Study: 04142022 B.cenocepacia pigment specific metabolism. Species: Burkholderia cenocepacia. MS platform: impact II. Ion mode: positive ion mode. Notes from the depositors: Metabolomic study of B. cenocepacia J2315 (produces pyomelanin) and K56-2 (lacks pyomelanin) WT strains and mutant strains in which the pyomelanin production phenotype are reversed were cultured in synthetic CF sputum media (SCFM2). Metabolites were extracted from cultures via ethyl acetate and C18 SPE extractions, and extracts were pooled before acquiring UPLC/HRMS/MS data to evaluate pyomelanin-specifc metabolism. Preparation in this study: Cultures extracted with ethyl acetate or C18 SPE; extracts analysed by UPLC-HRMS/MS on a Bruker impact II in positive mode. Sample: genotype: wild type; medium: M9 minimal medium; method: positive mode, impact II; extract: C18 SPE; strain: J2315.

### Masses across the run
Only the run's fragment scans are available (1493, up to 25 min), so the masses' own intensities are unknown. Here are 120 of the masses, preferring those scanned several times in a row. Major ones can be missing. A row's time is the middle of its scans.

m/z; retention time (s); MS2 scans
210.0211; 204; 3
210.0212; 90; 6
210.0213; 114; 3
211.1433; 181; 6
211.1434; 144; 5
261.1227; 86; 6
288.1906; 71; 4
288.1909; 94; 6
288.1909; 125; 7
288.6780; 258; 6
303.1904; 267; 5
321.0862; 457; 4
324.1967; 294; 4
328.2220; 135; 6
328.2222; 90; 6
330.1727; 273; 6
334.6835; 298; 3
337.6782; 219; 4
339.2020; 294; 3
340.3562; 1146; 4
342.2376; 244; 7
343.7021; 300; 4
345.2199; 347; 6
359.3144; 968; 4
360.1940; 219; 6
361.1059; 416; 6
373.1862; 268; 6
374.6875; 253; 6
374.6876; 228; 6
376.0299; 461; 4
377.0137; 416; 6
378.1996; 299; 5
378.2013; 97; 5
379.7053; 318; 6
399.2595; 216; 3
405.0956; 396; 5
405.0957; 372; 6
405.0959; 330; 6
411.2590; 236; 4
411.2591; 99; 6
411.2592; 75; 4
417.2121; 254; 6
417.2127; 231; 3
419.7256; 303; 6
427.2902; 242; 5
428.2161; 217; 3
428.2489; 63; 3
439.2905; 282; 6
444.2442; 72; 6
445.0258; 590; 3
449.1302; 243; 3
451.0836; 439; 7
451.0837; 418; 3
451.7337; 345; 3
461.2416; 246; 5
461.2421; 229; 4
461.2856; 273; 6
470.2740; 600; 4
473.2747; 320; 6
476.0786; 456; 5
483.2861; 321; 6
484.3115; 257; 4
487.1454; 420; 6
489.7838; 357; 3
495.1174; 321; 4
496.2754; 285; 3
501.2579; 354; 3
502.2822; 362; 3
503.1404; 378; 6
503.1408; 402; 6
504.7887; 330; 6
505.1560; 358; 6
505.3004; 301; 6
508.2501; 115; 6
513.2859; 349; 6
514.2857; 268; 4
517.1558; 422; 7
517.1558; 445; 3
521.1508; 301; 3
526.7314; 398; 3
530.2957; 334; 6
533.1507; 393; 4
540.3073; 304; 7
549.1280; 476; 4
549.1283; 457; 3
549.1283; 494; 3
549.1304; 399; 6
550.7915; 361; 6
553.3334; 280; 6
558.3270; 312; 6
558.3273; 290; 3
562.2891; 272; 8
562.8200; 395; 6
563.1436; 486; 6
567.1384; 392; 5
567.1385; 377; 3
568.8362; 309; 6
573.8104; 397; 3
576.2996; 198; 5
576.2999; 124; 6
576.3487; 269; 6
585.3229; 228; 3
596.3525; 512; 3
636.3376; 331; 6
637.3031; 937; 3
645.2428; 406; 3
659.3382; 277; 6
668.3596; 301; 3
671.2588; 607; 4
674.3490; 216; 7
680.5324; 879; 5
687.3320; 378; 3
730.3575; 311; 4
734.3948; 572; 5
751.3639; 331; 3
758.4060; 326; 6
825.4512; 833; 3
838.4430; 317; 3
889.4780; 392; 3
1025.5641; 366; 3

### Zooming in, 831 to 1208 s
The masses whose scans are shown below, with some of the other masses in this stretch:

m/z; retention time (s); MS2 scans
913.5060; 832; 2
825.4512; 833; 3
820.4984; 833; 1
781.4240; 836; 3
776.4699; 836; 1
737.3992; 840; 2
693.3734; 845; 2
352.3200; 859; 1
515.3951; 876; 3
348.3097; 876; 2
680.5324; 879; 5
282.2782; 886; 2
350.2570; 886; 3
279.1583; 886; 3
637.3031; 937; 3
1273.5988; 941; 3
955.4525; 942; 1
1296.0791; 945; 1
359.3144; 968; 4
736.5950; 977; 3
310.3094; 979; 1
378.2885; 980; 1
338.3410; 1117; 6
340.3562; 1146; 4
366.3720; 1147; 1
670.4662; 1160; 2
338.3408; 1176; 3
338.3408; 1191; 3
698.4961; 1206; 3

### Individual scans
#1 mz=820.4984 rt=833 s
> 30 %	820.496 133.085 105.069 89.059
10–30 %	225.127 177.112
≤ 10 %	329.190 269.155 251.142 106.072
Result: Small ions: 133.085 C6H13O3+, 105.069 C8H9+, 89.059 C4H9O2+. Commonly read as 133.085 (polyethylene glycol unit), 89.059 (polyethylene glycol unit), though other structures fit. No confident formula. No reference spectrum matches.

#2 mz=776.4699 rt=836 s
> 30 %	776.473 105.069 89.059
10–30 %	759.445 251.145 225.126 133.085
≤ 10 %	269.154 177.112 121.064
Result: Small ions: 133.085 C6H13O3+, 121.064 C8H9O+, 105.069 C8H9+, 89.059 C4H9O2+. Commonly read as 133.085 (polyethylene glycol unit), 89.059 (polyethylene glycol unit), though other structures fit. No confident formula. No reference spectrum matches.

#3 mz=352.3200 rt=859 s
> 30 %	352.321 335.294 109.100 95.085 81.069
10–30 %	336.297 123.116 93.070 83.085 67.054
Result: Neutral losses: NH3 to 335.294. A weak lead: FA 22:3, C22H38O2, [M+NH4]+. Estimated probability 0.53.

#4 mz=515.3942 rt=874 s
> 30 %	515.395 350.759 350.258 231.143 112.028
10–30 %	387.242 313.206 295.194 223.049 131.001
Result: No confident formula. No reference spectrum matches.

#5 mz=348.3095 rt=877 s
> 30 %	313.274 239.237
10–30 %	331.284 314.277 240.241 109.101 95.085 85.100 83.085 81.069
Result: C19H38O4, seen as [M+NH4]+: MG 16:0.

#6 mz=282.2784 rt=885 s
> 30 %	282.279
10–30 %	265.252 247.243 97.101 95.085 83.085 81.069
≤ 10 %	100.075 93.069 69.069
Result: FA 18:1 amide, C18H35NO, [M+H]+ (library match). (fatty acid amide)

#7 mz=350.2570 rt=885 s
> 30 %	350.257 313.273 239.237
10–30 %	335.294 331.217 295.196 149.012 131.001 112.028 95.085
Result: Small ions: 95.085 C7H11+. No confident formula. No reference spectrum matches.

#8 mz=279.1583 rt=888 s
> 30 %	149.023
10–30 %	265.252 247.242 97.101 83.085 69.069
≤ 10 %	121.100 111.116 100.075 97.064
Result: Tentatively Dibutyl phthalate, CCCCOC(=O)c1ccccc1C(=O)OCCCC or a related isomer (C16H22O4, [M+H]+). Estimated probability 0.60. Likely class: Benzene and substituted derivatives.
Candidates for C16H22O4 [M+H]+, with the chance of each:
Dibutyl phthalate, CCCCOC(=O)c1ccccc1C(=O)OCCCC, p=19%
Diisobutyl phthalate, CC(C)COC(=O)c1ccccc1C(=O)OCC(C)C, p=4%
other, p=77%

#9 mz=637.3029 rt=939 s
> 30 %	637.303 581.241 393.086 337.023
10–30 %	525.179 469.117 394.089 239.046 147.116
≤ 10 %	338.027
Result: Neutral losses: C4H8 to 581.241. Ion formula probably C33H51O8P2+. Estimated probability 0.58.
Candidates for C33H50O8P2 [M+H]+, with the chance of each:
CC(C)(C)c1ccc(OP2(=O)OCC3(CO2)COP(=O)(Oc2ccc(C(C)(C)C)cc2C(C)(C)C)OC3)c(C(C)(C)C)c1, p=47%
other, p=53%

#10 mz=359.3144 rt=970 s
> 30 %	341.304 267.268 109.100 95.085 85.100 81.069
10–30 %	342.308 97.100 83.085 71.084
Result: [M+H]+ of MG 18:0, C21H42O4; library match, given at the level the spectrum supports. Class: monoacylglycerol.

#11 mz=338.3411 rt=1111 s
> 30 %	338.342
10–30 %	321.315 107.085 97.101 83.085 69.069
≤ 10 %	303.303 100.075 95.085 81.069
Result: [M+H]+ of C22H43NO. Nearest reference: FA 22:1 amide; the fit is partial. The chain is known only by its carbons and double bonds.

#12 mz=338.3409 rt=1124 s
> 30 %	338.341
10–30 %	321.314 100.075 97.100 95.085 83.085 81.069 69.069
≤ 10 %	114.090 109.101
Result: Level 3: C22H43NO | [M+H]+ | FA 22:1 amide or isomer. The chain is known only by its carbons and double bonds. (fatty acid amide)

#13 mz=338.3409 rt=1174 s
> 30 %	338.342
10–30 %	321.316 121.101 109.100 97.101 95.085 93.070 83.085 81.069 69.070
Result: Ion C22H44NO+, likely [M+H]+ of C22H43NO; structure open. Estimated probability 0.94.

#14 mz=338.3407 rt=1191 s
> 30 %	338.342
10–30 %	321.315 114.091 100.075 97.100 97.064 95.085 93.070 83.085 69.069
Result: Tentative: FA 22:1 amide (C22H43NO, [M+H]+). The chain is known only by its carbons and double bonds.

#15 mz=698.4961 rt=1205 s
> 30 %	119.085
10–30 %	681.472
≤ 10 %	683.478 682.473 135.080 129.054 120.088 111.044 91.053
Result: Ion formula probably C42H68NO7+. Estimated probability 0.72.

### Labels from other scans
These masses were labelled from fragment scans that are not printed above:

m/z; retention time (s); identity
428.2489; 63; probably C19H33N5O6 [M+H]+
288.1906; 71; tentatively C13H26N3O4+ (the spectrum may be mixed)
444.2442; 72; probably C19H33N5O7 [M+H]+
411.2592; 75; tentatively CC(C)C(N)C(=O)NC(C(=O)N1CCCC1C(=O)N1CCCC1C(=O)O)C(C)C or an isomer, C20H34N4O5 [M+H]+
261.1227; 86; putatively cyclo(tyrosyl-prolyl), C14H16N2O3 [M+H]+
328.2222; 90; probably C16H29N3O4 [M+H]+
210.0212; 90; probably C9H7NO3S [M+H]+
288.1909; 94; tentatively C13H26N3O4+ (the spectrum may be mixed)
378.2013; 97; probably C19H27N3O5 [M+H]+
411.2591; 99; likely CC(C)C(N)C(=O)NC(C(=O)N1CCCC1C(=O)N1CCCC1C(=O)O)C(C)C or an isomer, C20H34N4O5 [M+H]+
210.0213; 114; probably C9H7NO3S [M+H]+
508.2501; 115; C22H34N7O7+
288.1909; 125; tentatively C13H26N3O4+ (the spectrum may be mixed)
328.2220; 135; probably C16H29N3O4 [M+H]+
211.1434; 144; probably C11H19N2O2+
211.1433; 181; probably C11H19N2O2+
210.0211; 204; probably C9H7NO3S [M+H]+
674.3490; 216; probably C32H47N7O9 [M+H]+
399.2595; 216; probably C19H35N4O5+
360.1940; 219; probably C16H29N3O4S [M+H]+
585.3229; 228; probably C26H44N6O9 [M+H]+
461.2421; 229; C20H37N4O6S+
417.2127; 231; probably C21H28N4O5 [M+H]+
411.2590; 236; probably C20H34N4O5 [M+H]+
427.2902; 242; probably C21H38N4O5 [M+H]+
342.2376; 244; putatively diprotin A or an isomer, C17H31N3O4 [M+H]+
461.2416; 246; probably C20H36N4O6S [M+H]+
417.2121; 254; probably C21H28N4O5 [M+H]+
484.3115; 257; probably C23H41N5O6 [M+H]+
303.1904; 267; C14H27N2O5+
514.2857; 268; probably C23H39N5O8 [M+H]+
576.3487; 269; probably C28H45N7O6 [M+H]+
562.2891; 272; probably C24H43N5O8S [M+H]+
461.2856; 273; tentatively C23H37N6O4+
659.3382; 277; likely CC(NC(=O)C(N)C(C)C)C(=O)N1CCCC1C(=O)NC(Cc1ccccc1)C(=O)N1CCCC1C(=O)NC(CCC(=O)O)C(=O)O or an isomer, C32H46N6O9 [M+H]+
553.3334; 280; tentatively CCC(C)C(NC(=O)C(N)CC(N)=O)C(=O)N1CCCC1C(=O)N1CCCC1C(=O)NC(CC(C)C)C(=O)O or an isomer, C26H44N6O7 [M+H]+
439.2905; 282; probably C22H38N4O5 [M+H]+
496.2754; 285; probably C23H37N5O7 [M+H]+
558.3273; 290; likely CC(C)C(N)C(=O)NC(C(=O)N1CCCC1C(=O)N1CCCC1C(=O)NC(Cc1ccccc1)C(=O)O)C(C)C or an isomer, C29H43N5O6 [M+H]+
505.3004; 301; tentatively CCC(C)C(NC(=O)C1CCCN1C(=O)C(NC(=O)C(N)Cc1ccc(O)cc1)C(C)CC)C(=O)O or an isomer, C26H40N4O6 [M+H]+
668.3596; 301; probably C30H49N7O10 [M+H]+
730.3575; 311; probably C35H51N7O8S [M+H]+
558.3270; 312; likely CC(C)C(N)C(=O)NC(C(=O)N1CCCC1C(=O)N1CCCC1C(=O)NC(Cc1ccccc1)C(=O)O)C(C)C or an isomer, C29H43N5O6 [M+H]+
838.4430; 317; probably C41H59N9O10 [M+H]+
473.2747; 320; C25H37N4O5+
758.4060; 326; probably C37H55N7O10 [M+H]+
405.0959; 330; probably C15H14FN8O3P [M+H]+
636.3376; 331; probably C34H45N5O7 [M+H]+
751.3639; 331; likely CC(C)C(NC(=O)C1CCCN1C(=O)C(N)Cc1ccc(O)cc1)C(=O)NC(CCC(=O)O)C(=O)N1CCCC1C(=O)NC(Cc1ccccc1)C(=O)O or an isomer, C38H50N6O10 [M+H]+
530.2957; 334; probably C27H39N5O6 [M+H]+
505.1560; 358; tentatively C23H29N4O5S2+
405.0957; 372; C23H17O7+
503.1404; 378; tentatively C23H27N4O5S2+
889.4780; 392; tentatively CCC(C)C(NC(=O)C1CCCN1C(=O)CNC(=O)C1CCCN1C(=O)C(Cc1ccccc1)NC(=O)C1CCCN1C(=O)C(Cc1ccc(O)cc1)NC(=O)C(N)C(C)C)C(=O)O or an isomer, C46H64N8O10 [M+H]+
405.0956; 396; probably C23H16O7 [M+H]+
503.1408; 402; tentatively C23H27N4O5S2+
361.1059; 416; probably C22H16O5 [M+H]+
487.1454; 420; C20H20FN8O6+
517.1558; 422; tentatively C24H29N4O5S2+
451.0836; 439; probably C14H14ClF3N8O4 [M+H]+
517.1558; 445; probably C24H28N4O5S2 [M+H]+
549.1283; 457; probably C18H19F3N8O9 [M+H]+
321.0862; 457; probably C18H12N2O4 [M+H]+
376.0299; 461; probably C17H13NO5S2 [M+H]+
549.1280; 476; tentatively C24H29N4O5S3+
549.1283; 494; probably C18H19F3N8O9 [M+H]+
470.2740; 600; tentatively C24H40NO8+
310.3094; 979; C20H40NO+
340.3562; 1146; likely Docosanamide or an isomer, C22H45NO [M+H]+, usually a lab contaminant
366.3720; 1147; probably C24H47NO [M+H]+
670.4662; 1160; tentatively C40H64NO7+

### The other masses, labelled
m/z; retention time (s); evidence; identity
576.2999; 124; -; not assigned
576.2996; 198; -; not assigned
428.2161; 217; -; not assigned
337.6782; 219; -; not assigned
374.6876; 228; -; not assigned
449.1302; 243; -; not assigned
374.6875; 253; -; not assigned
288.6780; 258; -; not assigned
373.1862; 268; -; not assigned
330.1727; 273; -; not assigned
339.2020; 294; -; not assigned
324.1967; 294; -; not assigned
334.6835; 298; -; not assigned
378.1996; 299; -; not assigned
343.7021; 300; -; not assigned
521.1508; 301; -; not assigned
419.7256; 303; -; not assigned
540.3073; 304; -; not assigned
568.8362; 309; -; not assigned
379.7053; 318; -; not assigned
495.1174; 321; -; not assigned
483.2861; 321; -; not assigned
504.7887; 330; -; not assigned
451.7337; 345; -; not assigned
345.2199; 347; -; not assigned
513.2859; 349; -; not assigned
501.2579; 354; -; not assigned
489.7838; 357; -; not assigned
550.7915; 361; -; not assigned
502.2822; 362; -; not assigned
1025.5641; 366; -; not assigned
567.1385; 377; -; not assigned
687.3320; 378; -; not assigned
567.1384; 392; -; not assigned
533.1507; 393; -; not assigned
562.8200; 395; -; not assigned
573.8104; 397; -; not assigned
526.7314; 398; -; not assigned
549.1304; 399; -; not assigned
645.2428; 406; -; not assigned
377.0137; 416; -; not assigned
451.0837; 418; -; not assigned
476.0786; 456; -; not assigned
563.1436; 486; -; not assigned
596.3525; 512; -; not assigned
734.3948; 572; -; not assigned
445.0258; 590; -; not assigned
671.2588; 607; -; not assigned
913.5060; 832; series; likely an ethoxylated polymer, in a series with steps of C2H4O
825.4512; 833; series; likely an ethoxylated polymer, in a series with steps of C2H4O
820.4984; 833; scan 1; not assigned
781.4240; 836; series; likely an ethoxylated polymer, in a series with steps of C2H4O
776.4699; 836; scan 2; not assigned
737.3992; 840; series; likely an ethoxylated polymer, in a series with steps of C2H4O
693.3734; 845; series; likely an ethoxylated polymer, in a series with steps of C2H4O
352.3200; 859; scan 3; tentatively FA 22:3, C22H38O2 [M+NH4]+
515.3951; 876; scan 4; not assigned
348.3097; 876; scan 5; putatively MG 16:0, C19H38O4 [M+NH4]+
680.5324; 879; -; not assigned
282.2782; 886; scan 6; putatively FA 18:1 amide, C18H35NO [M+H]+, usually a lab contaminant
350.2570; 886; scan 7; not assigned
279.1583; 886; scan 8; tentatively Dibutyl phthalate or an isomer, C16H22O4 [M+H]+, usually a lab contaminant
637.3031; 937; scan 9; tentatively C33H51O8P2+
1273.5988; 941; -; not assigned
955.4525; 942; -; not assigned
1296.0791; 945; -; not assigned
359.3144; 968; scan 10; putatively MG 18:0, C21H42O4 [M+H]+
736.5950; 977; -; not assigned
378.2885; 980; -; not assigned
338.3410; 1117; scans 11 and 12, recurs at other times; tentatively FA 22:1 amide or an isomer, C22H43NO [M+H]+, usually a lab contaminant (perhaps background, or a peak's tail)
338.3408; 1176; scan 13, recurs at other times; probably C22H43NO [M+H]+ (perhaps background, or a peak's tail)
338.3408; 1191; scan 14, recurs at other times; tentatively FA 22:1 amide or an isomer, C22H43NO [M+H]+, usually a lab contaminant (perhaps background, or a peak's tail)
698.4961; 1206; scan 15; tentatively C42H68NO7+